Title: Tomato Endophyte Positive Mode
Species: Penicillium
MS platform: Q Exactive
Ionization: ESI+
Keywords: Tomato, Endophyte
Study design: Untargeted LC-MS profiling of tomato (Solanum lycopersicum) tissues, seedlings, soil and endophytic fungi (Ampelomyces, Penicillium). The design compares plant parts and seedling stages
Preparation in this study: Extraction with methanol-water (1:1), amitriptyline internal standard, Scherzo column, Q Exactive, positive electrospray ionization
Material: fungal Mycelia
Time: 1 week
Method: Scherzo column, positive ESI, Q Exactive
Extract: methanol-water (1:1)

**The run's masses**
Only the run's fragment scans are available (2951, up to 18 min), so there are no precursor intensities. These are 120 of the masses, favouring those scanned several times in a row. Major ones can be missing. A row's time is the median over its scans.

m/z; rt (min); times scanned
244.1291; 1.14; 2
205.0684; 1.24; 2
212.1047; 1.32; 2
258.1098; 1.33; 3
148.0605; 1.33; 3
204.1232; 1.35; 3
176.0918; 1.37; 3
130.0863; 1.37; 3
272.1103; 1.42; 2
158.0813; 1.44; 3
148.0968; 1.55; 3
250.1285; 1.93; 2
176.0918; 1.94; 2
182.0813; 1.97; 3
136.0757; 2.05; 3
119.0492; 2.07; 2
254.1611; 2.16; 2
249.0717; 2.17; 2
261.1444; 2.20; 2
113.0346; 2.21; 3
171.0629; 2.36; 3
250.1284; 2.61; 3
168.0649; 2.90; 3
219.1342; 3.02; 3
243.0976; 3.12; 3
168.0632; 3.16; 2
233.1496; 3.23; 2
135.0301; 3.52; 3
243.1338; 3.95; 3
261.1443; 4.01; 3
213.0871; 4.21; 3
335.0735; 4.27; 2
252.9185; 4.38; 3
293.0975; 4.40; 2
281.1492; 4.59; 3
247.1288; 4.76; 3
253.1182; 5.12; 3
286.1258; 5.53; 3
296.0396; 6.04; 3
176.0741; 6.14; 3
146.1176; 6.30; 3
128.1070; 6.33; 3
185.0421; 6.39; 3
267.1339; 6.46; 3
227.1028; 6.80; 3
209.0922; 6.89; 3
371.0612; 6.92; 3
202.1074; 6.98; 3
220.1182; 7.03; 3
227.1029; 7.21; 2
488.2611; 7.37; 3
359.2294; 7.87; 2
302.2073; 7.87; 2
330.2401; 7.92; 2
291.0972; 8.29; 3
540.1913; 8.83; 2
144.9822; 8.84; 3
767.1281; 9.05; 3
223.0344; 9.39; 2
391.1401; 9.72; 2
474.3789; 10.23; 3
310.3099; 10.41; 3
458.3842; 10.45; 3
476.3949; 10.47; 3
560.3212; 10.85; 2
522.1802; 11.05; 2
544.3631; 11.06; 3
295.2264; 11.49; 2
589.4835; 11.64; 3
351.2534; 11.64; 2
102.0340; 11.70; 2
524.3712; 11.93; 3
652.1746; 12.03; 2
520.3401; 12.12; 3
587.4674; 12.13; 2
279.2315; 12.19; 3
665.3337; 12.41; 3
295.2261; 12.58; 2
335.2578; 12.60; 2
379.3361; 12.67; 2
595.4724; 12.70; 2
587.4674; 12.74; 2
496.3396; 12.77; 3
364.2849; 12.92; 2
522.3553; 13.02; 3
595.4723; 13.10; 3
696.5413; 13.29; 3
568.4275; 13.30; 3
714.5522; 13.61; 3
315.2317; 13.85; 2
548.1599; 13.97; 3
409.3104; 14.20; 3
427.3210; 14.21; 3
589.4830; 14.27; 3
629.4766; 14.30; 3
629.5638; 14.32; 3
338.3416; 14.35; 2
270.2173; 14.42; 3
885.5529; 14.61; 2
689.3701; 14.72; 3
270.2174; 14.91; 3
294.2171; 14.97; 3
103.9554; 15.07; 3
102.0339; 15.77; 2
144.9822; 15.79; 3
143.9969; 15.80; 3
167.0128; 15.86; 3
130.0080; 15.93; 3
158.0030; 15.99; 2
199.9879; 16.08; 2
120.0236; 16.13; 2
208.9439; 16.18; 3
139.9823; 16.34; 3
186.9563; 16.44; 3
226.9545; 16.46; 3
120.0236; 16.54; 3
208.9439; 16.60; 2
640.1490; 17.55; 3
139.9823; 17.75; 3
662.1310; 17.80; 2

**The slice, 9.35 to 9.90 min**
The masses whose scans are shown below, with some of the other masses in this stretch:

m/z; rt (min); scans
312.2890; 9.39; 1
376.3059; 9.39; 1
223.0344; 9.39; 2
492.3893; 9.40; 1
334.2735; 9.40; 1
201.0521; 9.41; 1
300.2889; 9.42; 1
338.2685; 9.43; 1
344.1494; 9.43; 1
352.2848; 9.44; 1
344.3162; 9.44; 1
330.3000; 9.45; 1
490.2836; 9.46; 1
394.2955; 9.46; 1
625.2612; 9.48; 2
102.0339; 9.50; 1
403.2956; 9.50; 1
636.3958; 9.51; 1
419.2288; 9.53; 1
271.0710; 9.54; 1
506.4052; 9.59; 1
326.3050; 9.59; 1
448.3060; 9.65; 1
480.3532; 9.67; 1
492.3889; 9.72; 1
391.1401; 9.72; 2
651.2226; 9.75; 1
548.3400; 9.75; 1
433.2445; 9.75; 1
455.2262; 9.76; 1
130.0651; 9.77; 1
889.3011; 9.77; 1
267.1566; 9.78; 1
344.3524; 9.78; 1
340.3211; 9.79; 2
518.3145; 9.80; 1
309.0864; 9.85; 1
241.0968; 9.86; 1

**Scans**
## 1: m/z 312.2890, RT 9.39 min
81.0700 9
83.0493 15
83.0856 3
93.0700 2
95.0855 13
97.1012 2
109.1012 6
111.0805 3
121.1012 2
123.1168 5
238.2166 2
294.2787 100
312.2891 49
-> Composition C19H38NO2+; not identified further. Possibly formed in the source.
Peaks: 312.2891 = precursor; 294.2787 = C19H36NO+ (H2O lost); 123.1168 = C9H15+ (C10H23NO2 lost); 109.1012 = C8H13+; 95.0855 = C7H11+; 83.0493 = C5H7O+; 81.0700 = C6H9+

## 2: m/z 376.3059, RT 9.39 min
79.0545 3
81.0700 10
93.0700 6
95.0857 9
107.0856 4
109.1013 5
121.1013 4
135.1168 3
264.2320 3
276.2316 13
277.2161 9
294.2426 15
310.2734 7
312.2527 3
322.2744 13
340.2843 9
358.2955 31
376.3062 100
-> Ion C20H42NO5+, likely [M+H]+ of C20H41NO5; structure open.
Peaks: 376.3062 = precursor; 358.2955 = C20H40NO4+ (H2O lost); 340.2843 = C20H38NO3+ (2 H2O lost); 322.2744 = C20H36NO2+ (3 H2O lost); 312.2527 = C18H34NO3+; 310.2734 = C19H36NO2+; 294.2426 = C18H32NO2+; 277.2161 = C18H29O2+; 276.2316 = C18H30NO+; 264.2320 = C17H30NO+; 135.1168 = C10H15+; 121.1013 = C9H13+; 109.1013 = C8H13+; 107.0856 = C8H11+; 95.0857 = C7H11+; 93.0700 = C7H9+; 81.0700 = C6H9+; 79.0545 = C6H7+

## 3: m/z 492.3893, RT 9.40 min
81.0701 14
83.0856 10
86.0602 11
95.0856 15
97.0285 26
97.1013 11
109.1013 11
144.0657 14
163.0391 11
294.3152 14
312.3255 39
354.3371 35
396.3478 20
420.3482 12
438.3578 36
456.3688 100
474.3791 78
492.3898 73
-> Ion C26H54NO7+, likely [M+H]+ of C26H53NO7; structure open.
Peaks: 492.3898 = precursor; 474.3791 = C26H52NO6+ (H2O lost); 456.3688 = C26H50NO5+ (2 H2O lost); 438.3578 = C26H48NO4+ (3 H2O lost); 420.3482 = C26H46NO3+; 396.3478 = C24H46NO3+; 354.3371 = C22H44NO2+ (C4H10O5 lost); 312.3255 = C20H42NO+ (C6H12O6 lost); 294.3152 = C20H40N+ (C6H14O7 lost); 163.0391 = C9H7O3+; 144.0657 = C6H10NO3+; 109.1013 = C8H13+; 97.1013 = C7H13+; 97.0285 = C5H5O2+; 95.0856 = C7H11+; 86.0602 = C4H8NO+; 83.0856 = C6H11+; 81.0701 = C6H9+

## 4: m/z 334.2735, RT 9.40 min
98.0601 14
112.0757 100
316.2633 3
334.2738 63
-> Composition C21H36NO2+; not identified further.
Peaks: 334.2738 = precursor; 112.0757 = C6H10NO+; 98.0601 = C5H8NO+

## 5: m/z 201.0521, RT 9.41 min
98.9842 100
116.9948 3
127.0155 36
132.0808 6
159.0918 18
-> Ion C5H14O6P+, likely [M+H]+ of C5H13O6P; structure open.
Candidates for C5H13O6P [M+H]+, with the chance of each: 0.38 2,3-dihydroxypropyl ethyl hydrogen phosphate, CCOP(=O)(O)OCC(O)CO; 0.19 1,3-dihydroxypropan-2-yl ethyl hydrogen phosphate, CCOP(=O)(O)OC(CO)CO; 0.43 not listed
Peaks: 127.0155 = C2H8O4P+ (C3H6O2 lost); 98.9842 = H4O4P+ (C5H10O2 lost)

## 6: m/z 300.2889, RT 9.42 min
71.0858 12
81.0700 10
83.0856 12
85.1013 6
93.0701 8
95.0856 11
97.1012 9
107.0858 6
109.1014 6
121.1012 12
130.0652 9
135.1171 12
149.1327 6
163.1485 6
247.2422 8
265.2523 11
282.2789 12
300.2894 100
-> Composition C18H38NO2+; not identified further.
Peaks: 300.2894 = precursor; 282.2789 = C18H36NO+ (H2O lost); 265.2523 = C18H33O+ (H2O + NH3 lost); 247.2422 = C18H31+ (2 H2O + NH3 lost); 163.1485 = C12H19+; 149.1327 = C11H17+; 135.1171 = C10H15+; 121.1012 = C9H13+; 109.1014 = C8H13+; 107.0858 = C8H11+; 97.1012 = C7H13+; 95.0856 = C7H11+; 93.0701 = C7H9+; 85.1013 = C6H13+; 83.0856 = C6H11+; 81.0700 = C6H9+; 71.0858 = C5H11+

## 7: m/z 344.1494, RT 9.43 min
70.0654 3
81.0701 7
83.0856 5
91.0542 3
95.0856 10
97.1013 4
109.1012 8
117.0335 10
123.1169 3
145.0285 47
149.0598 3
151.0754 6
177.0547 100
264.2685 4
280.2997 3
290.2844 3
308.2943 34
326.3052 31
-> Composition C19H22NO5+; not identified further. Likely class: Cinnamic acids and derivatives.
Peaks: 177.0547 = C10H9O3+ (C9H13NO2 lost); 151.0754 = C9H11O2+ (C10H11NO3 lost); 145.0285 = C9H5O2+ (C10H17NO3 lost); 117.0335 = C8H5O+; 109.1012 = C8H13+; 97.1013 = C7H13+; 95.0856 = C7H11+; 83.0856 = C6H11+; 81.0701 = C6H9+

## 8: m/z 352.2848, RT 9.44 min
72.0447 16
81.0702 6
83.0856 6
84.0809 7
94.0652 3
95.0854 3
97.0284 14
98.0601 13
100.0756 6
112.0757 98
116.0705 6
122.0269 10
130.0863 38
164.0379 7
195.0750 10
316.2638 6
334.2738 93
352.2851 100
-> Composition C21H38NO3+; not identified further.
Peaks: 352.2851 = precursor; 334.2738 = C21H36NO2+ (H2O lost); 316.2638 = C21H34NO+ (2 H2O lost); 130.0863 = C6H12NO2+; 116.0705 = C5H10NO2+; 112.0757 = C6H10NO+; 100.0756 = C5H10NO+; 98.0601 = C5H8NO+; 97.0284 = C5H5O2+; 84.0809 = C5H10N+; 83.0856 = C6H11+; 81.0702 = C6H9+; 72.0447 = C3H6NO+

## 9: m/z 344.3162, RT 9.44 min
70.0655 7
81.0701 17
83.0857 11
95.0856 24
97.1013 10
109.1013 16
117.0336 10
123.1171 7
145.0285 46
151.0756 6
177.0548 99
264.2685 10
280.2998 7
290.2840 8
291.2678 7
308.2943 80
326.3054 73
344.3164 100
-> Ion C20H42NO3+, likely [M+H]+ of C20H41NO3; structure open.
Peaks: 344.3164 = precursor; 326.3054 = C20H40NO2+ (H2O lost); 308.2943 = C20H38NO+ (2 H2O lost); 291.2678 = C20H35O+ (2 H2O + NH3 lost); 290.2840 = C20H36N+ (3 H2O lost); 280.2998 = C19H38N+ (CH2O2 + H2O lost); 264.2685 = C18H34N+; 123.1171 = C9H15+; 109.1013 = C8H13+; 97.1013 = C7H13+; 95.0856 = C7H11+; 83.0857 = C6H11+; 81.0701 = C6H9+; 70.0655 = C4H8N+

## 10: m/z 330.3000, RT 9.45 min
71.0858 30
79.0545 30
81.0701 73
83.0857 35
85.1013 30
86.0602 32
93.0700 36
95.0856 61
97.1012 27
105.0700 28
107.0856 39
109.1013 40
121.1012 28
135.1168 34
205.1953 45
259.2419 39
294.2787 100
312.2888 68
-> Ion C19H40NO3+, likely [M+H]+ of C19H39NO3; structure open.
Peaks: 312.2888 = C19H38NO2+ (H2O lost); 294.2787 = C19H36NO+ (2 H2O lost); 259.2419 = C19H31+; 135.1168 = C10H15+; 121.1012 = C9H13+; 109.1013 = C8H13+; 107.0856 = C8H11+; 105.0700 = C8H9+; 97.1012 = C7H13+; 95.0856 = C7H11+; 93.0700 = C7H9+; 86.0602 = C4H8NO+; 85.1013 = C6H13+; 83.0857 = C6H11+; 81.0701 = C6H9+; 79.0545 = C6H7+; 71.0858 = C5H11+

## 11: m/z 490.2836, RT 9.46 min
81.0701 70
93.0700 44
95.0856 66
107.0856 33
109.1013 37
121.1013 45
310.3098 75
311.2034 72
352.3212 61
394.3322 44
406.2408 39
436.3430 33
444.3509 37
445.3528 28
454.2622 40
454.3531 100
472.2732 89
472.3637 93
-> Ion formula probably C24H44NO7S+.
Peaks: 472.2732 = C24H42NO6S+ (H2O lost); 454.2622 = C24H40NO5S+ (2 H2O lost); 406.2408 = C23H36NO3S+; 394.3322 = C24H44NO3+ (O4S lost); 352.3212 = C22H42NO2+ (C2H2O5S lost); 311.2034 = C18H31O2S+ (C6H13NO5 lost); 310.3098 = C20H40NO+ (C4H4O6S lost); 121.1013 = C9H13+; 109.1013 = C8H13+; 107.0856 = C8H11+; 95.0856 = C7H11+; 93.0700 = C7H9+; 81.0701 = C6H9+

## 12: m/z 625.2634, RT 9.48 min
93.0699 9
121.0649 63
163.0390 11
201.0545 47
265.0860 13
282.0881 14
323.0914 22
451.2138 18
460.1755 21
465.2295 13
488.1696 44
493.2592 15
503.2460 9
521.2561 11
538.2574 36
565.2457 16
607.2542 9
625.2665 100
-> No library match. Ranked ion formulas (unconfirmed): C33H38N4NaO7+, score 0.14. Mass differences fit H2O to 607.2542. By mass alone: 121.0649 C8H9O+, 93.0699 C7H9+.

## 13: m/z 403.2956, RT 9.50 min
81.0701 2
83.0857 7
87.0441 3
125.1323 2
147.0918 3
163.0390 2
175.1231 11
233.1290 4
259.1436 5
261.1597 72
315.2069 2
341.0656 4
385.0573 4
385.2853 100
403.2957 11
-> Composition C24H39N2O3+; not identified further.
Peaks: 403.2957 = precursor; 385.2853 = C24H37N2O2+ (H2O lost); 261.1597 = C15H21N2O2+ (C9H18O lost); 259.1436 = C15H19N2O2+ (C9H20O lost); 175.1231 = C11H15N2+; 83.0857 = C6H11+

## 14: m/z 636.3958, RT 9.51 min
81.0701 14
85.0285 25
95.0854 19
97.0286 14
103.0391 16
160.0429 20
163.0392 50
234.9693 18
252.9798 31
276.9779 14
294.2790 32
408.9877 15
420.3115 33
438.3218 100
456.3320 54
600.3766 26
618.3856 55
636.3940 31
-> Ion formula probably C31H58NO12+.
Peaks: 636.3940 = precursor; 618.3856 = C31H56NO11+ (H2O lost); 600.3766 = C31H54NO10+ (2 H2O lost); 456.3320 = C25H46NO6+ (C6H12O6 lost); 438.3218 = C25H44NO5+ (C6H14O7 lost); 294.2790 = C19H36NO+; 163.0392 = C9H7O3+; 103.0391 = C4H7O3+; 97.0286 = C5H5O2+; 95.0854 = C7H11+; 85.0285 = C4H5O2+; 81.0701 = C6H9+

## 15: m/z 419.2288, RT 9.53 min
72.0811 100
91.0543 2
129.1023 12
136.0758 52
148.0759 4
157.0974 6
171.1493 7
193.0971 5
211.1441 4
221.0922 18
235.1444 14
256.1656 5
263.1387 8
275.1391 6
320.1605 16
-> Ion C21H31N4O5+, likely [M+H]+ of C21H30N4O5; structure open. Likely class: Carboxylic acids and derivatives.
Candidates for C21H30N4O5 [M+H]+, with the chance of each: 0.17 CC(C)C1NC(=O)CNC(=O)C(Cc2ccc(O)cc2)NC(=O)C(C(C)C)NC1=O (in silico); 0.07 CC(C)C1NC(=O)C(Cc2ccc(O)cc2)NC(=O)CNC(=O)C(C(C)C)NC1=O (in silico); 0.76 not listed
Peaks: 320.1605 = C16H22N3O4+ (C5H9NO lost); 275.1391 = C15H19N2O3+ (C6H12N2O2 lost); 263.1387 = C14H19N2O3+ (C7H12N2O2 lost); 256.1656 = C12H22N3O3+ (C9H9NO2 lost); 235.1444 = C13H19N2O2+ (C8H12N2O3 lost); 221.0922 = C11H13N2O3+ (C10H18N2O2 lost); 193.0971 = C10H13N2O2+; 171.1493 = C9H19N2O+; 157.0974 = C7H13N2O2+; 148.0759 = C9H10NO+; 136.0758 = C8H10NO+; 129.1023 = C6H13N2O+; 72.0811 = C4H10N+

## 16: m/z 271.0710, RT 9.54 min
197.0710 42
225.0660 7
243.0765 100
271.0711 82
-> Ion C14H11N2O4+, likely [M+H]+ of C14H10N2O4; structure open.
Peaks: 271.0711 = precursor; 243.0765 = C13H11N2O3+ (CO lost); 225.0660 = C13H9N2O2+ (CH2O2 lost); 197.0710 = C12H9N2O+ (C2H2O3 lost)

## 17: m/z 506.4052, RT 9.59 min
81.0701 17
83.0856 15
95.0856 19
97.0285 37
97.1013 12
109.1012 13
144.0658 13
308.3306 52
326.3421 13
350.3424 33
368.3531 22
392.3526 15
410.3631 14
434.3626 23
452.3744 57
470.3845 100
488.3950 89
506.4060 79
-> Ion C27H56NO7+, likely [M+H]+ of C27H55NO7; structure open.
Peaks: 506.4060 = precursor; 488.3950 = C27H54NO6+ (H2O lost); 470.3845 = C27H52NO5+ (2 H2O lost); 452.3744 = C27H50NO4+ (3 H2O lost); 434.3626 = C27H48NO3+; 410.3631 = C25H48NO3+; 392.3526 = C25H46NO2+; 368.3531 = C23H46NO2+ (C4H10O5 lost); 326.3421 = C21H44NO+ (C6H12O6 lost); 308.3306 = C21H42N+ (C6H14O7 lost); 144.0658 = C6H10NO3+; 109.1012 = C8H13+; 97.1013 = C7H13+; 97.0285 = C5H5O2+; 95.0856 = C7H11+; 83.0856 = C6H11+; 81.0701 = C6H9+

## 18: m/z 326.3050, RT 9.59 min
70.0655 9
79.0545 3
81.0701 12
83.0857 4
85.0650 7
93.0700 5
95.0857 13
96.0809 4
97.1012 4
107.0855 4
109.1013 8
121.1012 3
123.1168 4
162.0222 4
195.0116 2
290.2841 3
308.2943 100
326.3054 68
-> Tentatively the lipid SPB 20:2;O2 (C20H39NO2, [M+H]+).
Peaks: 326.3054 = precursor; 308.2943 = C20H38NO+ (H2O lost); 109.1013 = C8H13+; 107.0855 = C8H11+; 96.0809 = C6H10N+; 95.0857 = C7H11+; 93.0700 = C7H9+; 85.0650 = C5H9O+; 81.0701 = C6H9+; 70.0655 = C4H8N+

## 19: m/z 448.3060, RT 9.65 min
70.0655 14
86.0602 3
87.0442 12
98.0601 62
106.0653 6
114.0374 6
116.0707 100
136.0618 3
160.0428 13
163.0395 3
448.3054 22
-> Ion formula probably C26H42NO5+.
Peaks: 448.3054 = precursor; 116.0707 = C5H10NO2+; 106.0653 = C7H8N+; 98.0601 = C5H8NO+; 87.0442 = C4H7O2+; 70.0655 = C4H8N+

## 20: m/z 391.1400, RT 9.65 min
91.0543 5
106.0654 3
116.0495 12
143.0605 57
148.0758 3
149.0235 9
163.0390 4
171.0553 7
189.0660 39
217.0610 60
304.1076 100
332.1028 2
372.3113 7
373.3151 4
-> Ion C21H19N4O4+, likely [M+H]+ of C21H18N4O4; structure open.
Peaks: 304.1076 = C18H14N3O2+ (C3H5NO2 lost); 217.0610 = C11H9N2O3+ (C10H10N2O lost); 189.0660 = C10H9N2O2+; 171.0553 = C10H7N2O+; 163.0390 = C9H7O3+; 149.0235 = C8H5O3+; 143.0605 = C9H7N2+; 116.0495 = C8H6N+; 91.0543 = C7H7+

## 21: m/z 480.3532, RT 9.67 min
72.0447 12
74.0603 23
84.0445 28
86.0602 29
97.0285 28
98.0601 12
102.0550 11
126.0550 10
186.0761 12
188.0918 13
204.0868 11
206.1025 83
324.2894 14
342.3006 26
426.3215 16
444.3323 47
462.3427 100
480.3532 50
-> Composition C24H50NO8+; not identified further.
Peaks: 480.3532 = precursor; 462.3427 = C24H48NO7+ (H2O lost); 444.3323 = C24H46NO6+ (2 H2O lost); 426.3215 = C24H44NO5+ (3 H2O lost); 342.3006 = C20H40NO3+ (C4H10O5 lost); 206.1025 = C8H16NO5+; 204.0868 = C8H14NO5+; 188.0918 = C8H14NO4+; 186.0761 = C8H12NO4+; 126.0550 = C6H8NO2+; 102.0550 = C4H8NO2+; 98.0601 = C5H8NO+; 97.0285 = C5H5O2+; 86.0602 = C4H8NO+; 84.0445 = C4H6NO+; 74.0603 = C3H8NO+; 72.0447 = C3H6NO+

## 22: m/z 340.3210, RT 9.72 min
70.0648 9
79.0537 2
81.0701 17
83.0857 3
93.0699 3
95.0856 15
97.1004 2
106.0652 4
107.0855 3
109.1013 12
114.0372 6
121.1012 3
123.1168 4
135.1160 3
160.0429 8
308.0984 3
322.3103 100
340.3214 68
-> Ion C21H42NO2+, likely [M+H]+ of C21H41NO2; structure open.
Peaks: 340.3214 = precursor; 322.3103 = C21H40NO+ (H2O lost); 123.1168 = C9H15+; 109.1013 = C8H13+; 106.0652 = C7H8N+; 95.0856 = C7H11+; 81.0701 = C6H9+; 70.0648 = C4H8N+

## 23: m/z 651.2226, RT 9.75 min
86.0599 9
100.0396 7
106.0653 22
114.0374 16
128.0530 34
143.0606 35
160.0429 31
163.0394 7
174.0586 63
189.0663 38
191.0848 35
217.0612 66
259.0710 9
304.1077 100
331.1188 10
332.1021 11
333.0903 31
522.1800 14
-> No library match. No confident formula. Mass differences fit C5H7NO3 to 522.1800. By mass alone: 143.0606 C9H7N2+, 106.0653 C7H8N+, 100.0396 C4H6NO2+, 86.0599 C4H8NO+.

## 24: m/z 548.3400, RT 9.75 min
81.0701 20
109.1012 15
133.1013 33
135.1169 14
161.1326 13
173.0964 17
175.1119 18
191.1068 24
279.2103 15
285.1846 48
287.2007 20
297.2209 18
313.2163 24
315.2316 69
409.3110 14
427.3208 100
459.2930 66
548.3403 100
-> Ion formula probably C25H51NNaO10+. This ion alone may not settle the call.
Peaks: 548.3403 = precursor; 459.2930 = C22H44NaO8+ (C3H7NO2 lost); 297.2209 = C21H29O+; 287.2007 = C19H27O2+; 285.1846 = C19H25O2+; 279.2103 = C21H27+; 191.1068 = C12H15O2+; 175.1119 = C12H15O+; 173.0964 = C12H13O+; 161.1326 = C12H17+; 135.1169 = C10H15+; 133.1013 = C10H13+; 109.1012 = C8H13+; 81.0701 = C6H9+

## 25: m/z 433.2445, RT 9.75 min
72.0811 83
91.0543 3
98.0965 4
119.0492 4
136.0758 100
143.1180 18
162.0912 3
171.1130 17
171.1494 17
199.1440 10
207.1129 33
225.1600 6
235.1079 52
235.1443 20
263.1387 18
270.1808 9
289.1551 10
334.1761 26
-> Ion C22H33N4O5+, likely [M+H]+ of C22H32N4O5; structure open. Likely class: Carboxylic acids and derivatives.
Candidates for C22H32N4O5 [M+H]+, with the chance of each: 0.09 CC1NC(=O)C(Cc2ccc(O)cc2)NC(=O)C(C(C)C)NC(=O)C(C(C)C)NC1=O (in silico); 0.08 CC1NC(=O)C(C(C)C)NC(=O)C(C(C)C)NC(=O)C(Cc2ccc(O)cc2)NC1=O (in silico); 0.83 not listed
Peaks: 334.1761 = C17H24N3O4+ (C5H9NO lost); 289.1551 = C16H21N2O3+ (C6H12N2O2 lost); 270.1808 = C13H24N3O3+ (C9H9NO2 lost); 263.1387 = C14H19N2O3+ (C8H14N2O2 lost); 235.1443 = C13H19N2O2+ (C9H14N2O3 lost); 235.1079 = C12H15N2O3+ (C10H18N2O2 lost); 225.1600 = C12H21N2O2+; 207.1129 = C11H15N2O2+; 199.1440 = C10H19N2O2+; 171.1494 = C9H19N2O+; 171.1130 = C8H15N2O2+; 143.1180 = C7H15N2O+; 136.0758 = C8H10NO+; 72.0811 = C4H10N+

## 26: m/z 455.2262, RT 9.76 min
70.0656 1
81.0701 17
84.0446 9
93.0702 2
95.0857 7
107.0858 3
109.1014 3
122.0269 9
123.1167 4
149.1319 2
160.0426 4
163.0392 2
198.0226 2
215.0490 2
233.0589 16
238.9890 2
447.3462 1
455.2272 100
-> Appears at about the same time as scan 25, and together they fit one molecule, C22H32N4O5, as [M+H]+ there and [M+Na]+ here. The ion is then C22H32N4NaO5+.
Peaks: 455.2272 = precursor; 163.0392 = C9H7O3+; 149.1319 = C11H17+; 123.1167 = C9H15+; 109.1014 = C8H13+; 107.0858 = C8H11+; 95.0857 = C7H11+; 93.0702 = C7H9+; 84.0446 = C4H6NO+; 81.0701 = C6H9+; 70.0656 = C4H8N+

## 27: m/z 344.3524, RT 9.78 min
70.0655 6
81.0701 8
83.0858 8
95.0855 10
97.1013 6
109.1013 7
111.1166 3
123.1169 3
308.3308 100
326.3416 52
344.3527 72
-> Ion C21H46NO2+, likely [M+H]+ of C21H45NO2; structure open.
Peaks: 344.3527 = precursor; 326.3416 = C21H44NO+ (H2O lost); 308.3308 = C21H42N+ (2 H2O lost); 109.1013 = C8H13+; 97.1013 = C7H13+; 95.0855 = C7H11+; 83.0858 = C6H11+; 81.0701 = C6H9+; 70.0655 = C4H8N+

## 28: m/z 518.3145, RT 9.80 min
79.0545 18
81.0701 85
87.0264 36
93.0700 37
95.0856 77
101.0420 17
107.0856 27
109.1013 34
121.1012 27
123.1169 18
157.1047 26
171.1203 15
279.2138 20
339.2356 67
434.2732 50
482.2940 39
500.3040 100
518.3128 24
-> Ion formula probably C26H48NO7S+.
Peaks: 518.3128 = precursor; 500.3040 = C26H46NO6S+ (H2O lost); 482.2940 = C26H44NO5S+ (2 H2O lost); 434.2732 = C25H40NO3S+; 339.2356 = C20H35O2S+ (C6H13NO5 lost); 279.2138 = C18H31S+; 171.1203 = C10H19S+; 157.1047 = C9H17S+; 123.1169 = C9H15+; 121.1012 = C9H13+; 109.1013 = C8H13+; 107.0856 = C8H11+; 101.0420 = C5H9S+; 95.0856 = C7H11+; 93.0700 = C7H9+; 87.0264 = C4H7S+; 81.0701 = C6H9+; 79.0545 = C6H7+

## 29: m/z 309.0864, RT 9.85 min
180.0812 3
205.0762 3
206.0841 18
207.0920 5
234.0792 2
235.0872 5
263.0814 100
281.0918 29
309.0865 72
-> [M+H]+ of C17H12N2O4, probably Flazin, O=C(O)c1cc2c([nH]c3ccccc32)c(-c2ccc(CO)o2)n1. Likely class: Harmala alkaloids.
Candidates for C17H12N2O4 [M+H]+, with the chance of each: 0.81 Flazin, O=C(O)c1cc2c([nH]c3ccccc32)c(-c2ccc(CO)o2)n1; 0.19 not listed
Peaks: 309.0865 = precursor; 281.0918 = C16H13N2O3+ (CO lost); 263.0814 = C16H11N2O2+ (CH2O2 lost); 235.0872 = C15H11N2O+ (C2H2O3 lost); 207.0920 = C14H11N2+ (C3H2O4 lost); 206.0841 = C14H10N2+•

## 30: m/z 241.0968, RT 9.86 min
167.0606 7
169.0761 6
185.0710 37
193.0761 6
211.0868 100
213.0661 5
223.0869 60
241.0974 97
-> Ion C14H13N2O2+, likely [M+H]+ of C14H12N2O2; structure open.
Candidates for C14H12N2O2 [M+H]+, with the chance of each: 0.21 3-hydroxy-1-(9H-pyrido[3,4-b]indol-1-yl)propan-1-one, O=C(CCO)c1nccc2c1[nH]c1ccccc12 (in silico); 0.79 not listed
Peaks: 241.0974 = precursor; 223.0869 = C14H11N2O+ (H2O lost); 213.0661 = C12H9N2O2+ (C2H4 lost); 211.0868 = C13H11N2O+ (CH2O lost); 193.0761 = C13H9N2+ (CH4O2 lost); 185.0710 = C11H9N2O+ (C3H4O lost); 169.0761 = C11H9N2+ (C3H4O2 lost); 167.0606 = C11H7N2+ (C3H6O2 lost)

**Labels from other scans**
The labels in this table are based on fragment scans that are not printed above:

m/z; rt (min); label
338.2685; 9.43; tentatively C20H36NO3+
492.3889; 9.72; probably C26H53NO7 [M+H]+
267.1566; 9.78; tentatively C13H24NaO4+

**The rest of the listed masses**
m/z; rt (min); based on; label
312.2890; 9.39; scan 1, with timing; probably [M+H-H2O]+ of the molecule that gives 330.3000 (C19H39NO3)
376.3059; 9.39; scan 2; probably C20H41NO5 [M+H]+
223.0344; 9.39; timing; probably [M+Na]+ of the molecule that gives 201.0521 (C5H13O6P)
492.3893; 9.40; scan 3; probably C26H53NO7 [M+H]+
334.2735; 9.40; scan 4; C21H36NO2+
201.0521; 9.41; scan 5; probably C5H13O6P [M+H]+
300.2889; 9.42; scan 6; C18H38NO2+
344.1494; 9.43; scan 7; C19H22NO5+
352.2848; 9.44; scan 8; C21H38NO3+
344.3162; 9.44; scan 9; probably C20H41NO3 [M+H]+
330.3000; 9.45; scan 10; probably C19H39NO3 [M+H]+
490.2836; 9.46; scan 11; tentatively C24H44NO7S+
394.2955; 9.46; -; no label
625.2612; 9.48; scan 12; no label
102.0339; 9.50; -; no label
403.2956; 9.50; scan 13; C24H39N2O3+
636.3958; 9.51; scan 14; tentatively C31H58NO12+
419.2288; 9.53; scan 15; probably C21H30N4O5 [M+H]+
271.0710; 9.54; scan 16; probably C14H10N2O4 [M+H]+
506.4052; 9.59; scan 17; probably C27H55NO7 [M+H]+
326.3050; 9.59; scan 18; tentatively SPB 20:2;O2, C20H39NO2 [M+H]+
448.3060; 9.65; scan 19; tentatively C26H42NO5+
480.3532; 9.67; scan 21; C24H50NO8+
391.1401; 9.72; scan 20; probably C21H18N4O4 [M+H]+
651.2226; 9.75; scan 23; no label
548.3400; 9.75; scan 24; tentatively C25H51NNaO10+
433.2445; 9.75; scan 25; probably C22H32N4O5 [M+H]+
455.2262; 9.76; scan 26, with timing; probably [M+Na]+ of the molecule that gives 433.2445 (C22H32N4O5)
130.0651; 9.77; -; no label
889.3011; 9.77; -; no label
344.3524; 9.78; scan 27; probably C21H45NO2 [M+H]+
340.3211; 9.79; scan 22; probably C21H41NO2 [M+H]+
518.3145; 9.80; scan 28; tentatively C26H48NO7S+
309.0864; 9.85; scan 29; likely Flazin, C17H12N2O4 [M+H]+
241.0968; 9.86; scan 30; probably C14H12N2O2 [M+H]+

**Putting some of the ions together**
- At 9.41 min, 2 masses probably come from one molecule, C5H13O6P: 201.0521 [M+H]+ and 223.0344 [M+Na]+.
- At 9.45 min, 2 masses probably come from one molecule, C19H39NO3: 330.3000 [M+H]+ and 312.2890 [M+H-H2O]+.
- At 9.75 min, 2 masses probably come from one molecule, C22H32N4O5: 433.2445 [M+H]+ and 455.2262 [M+Na]+.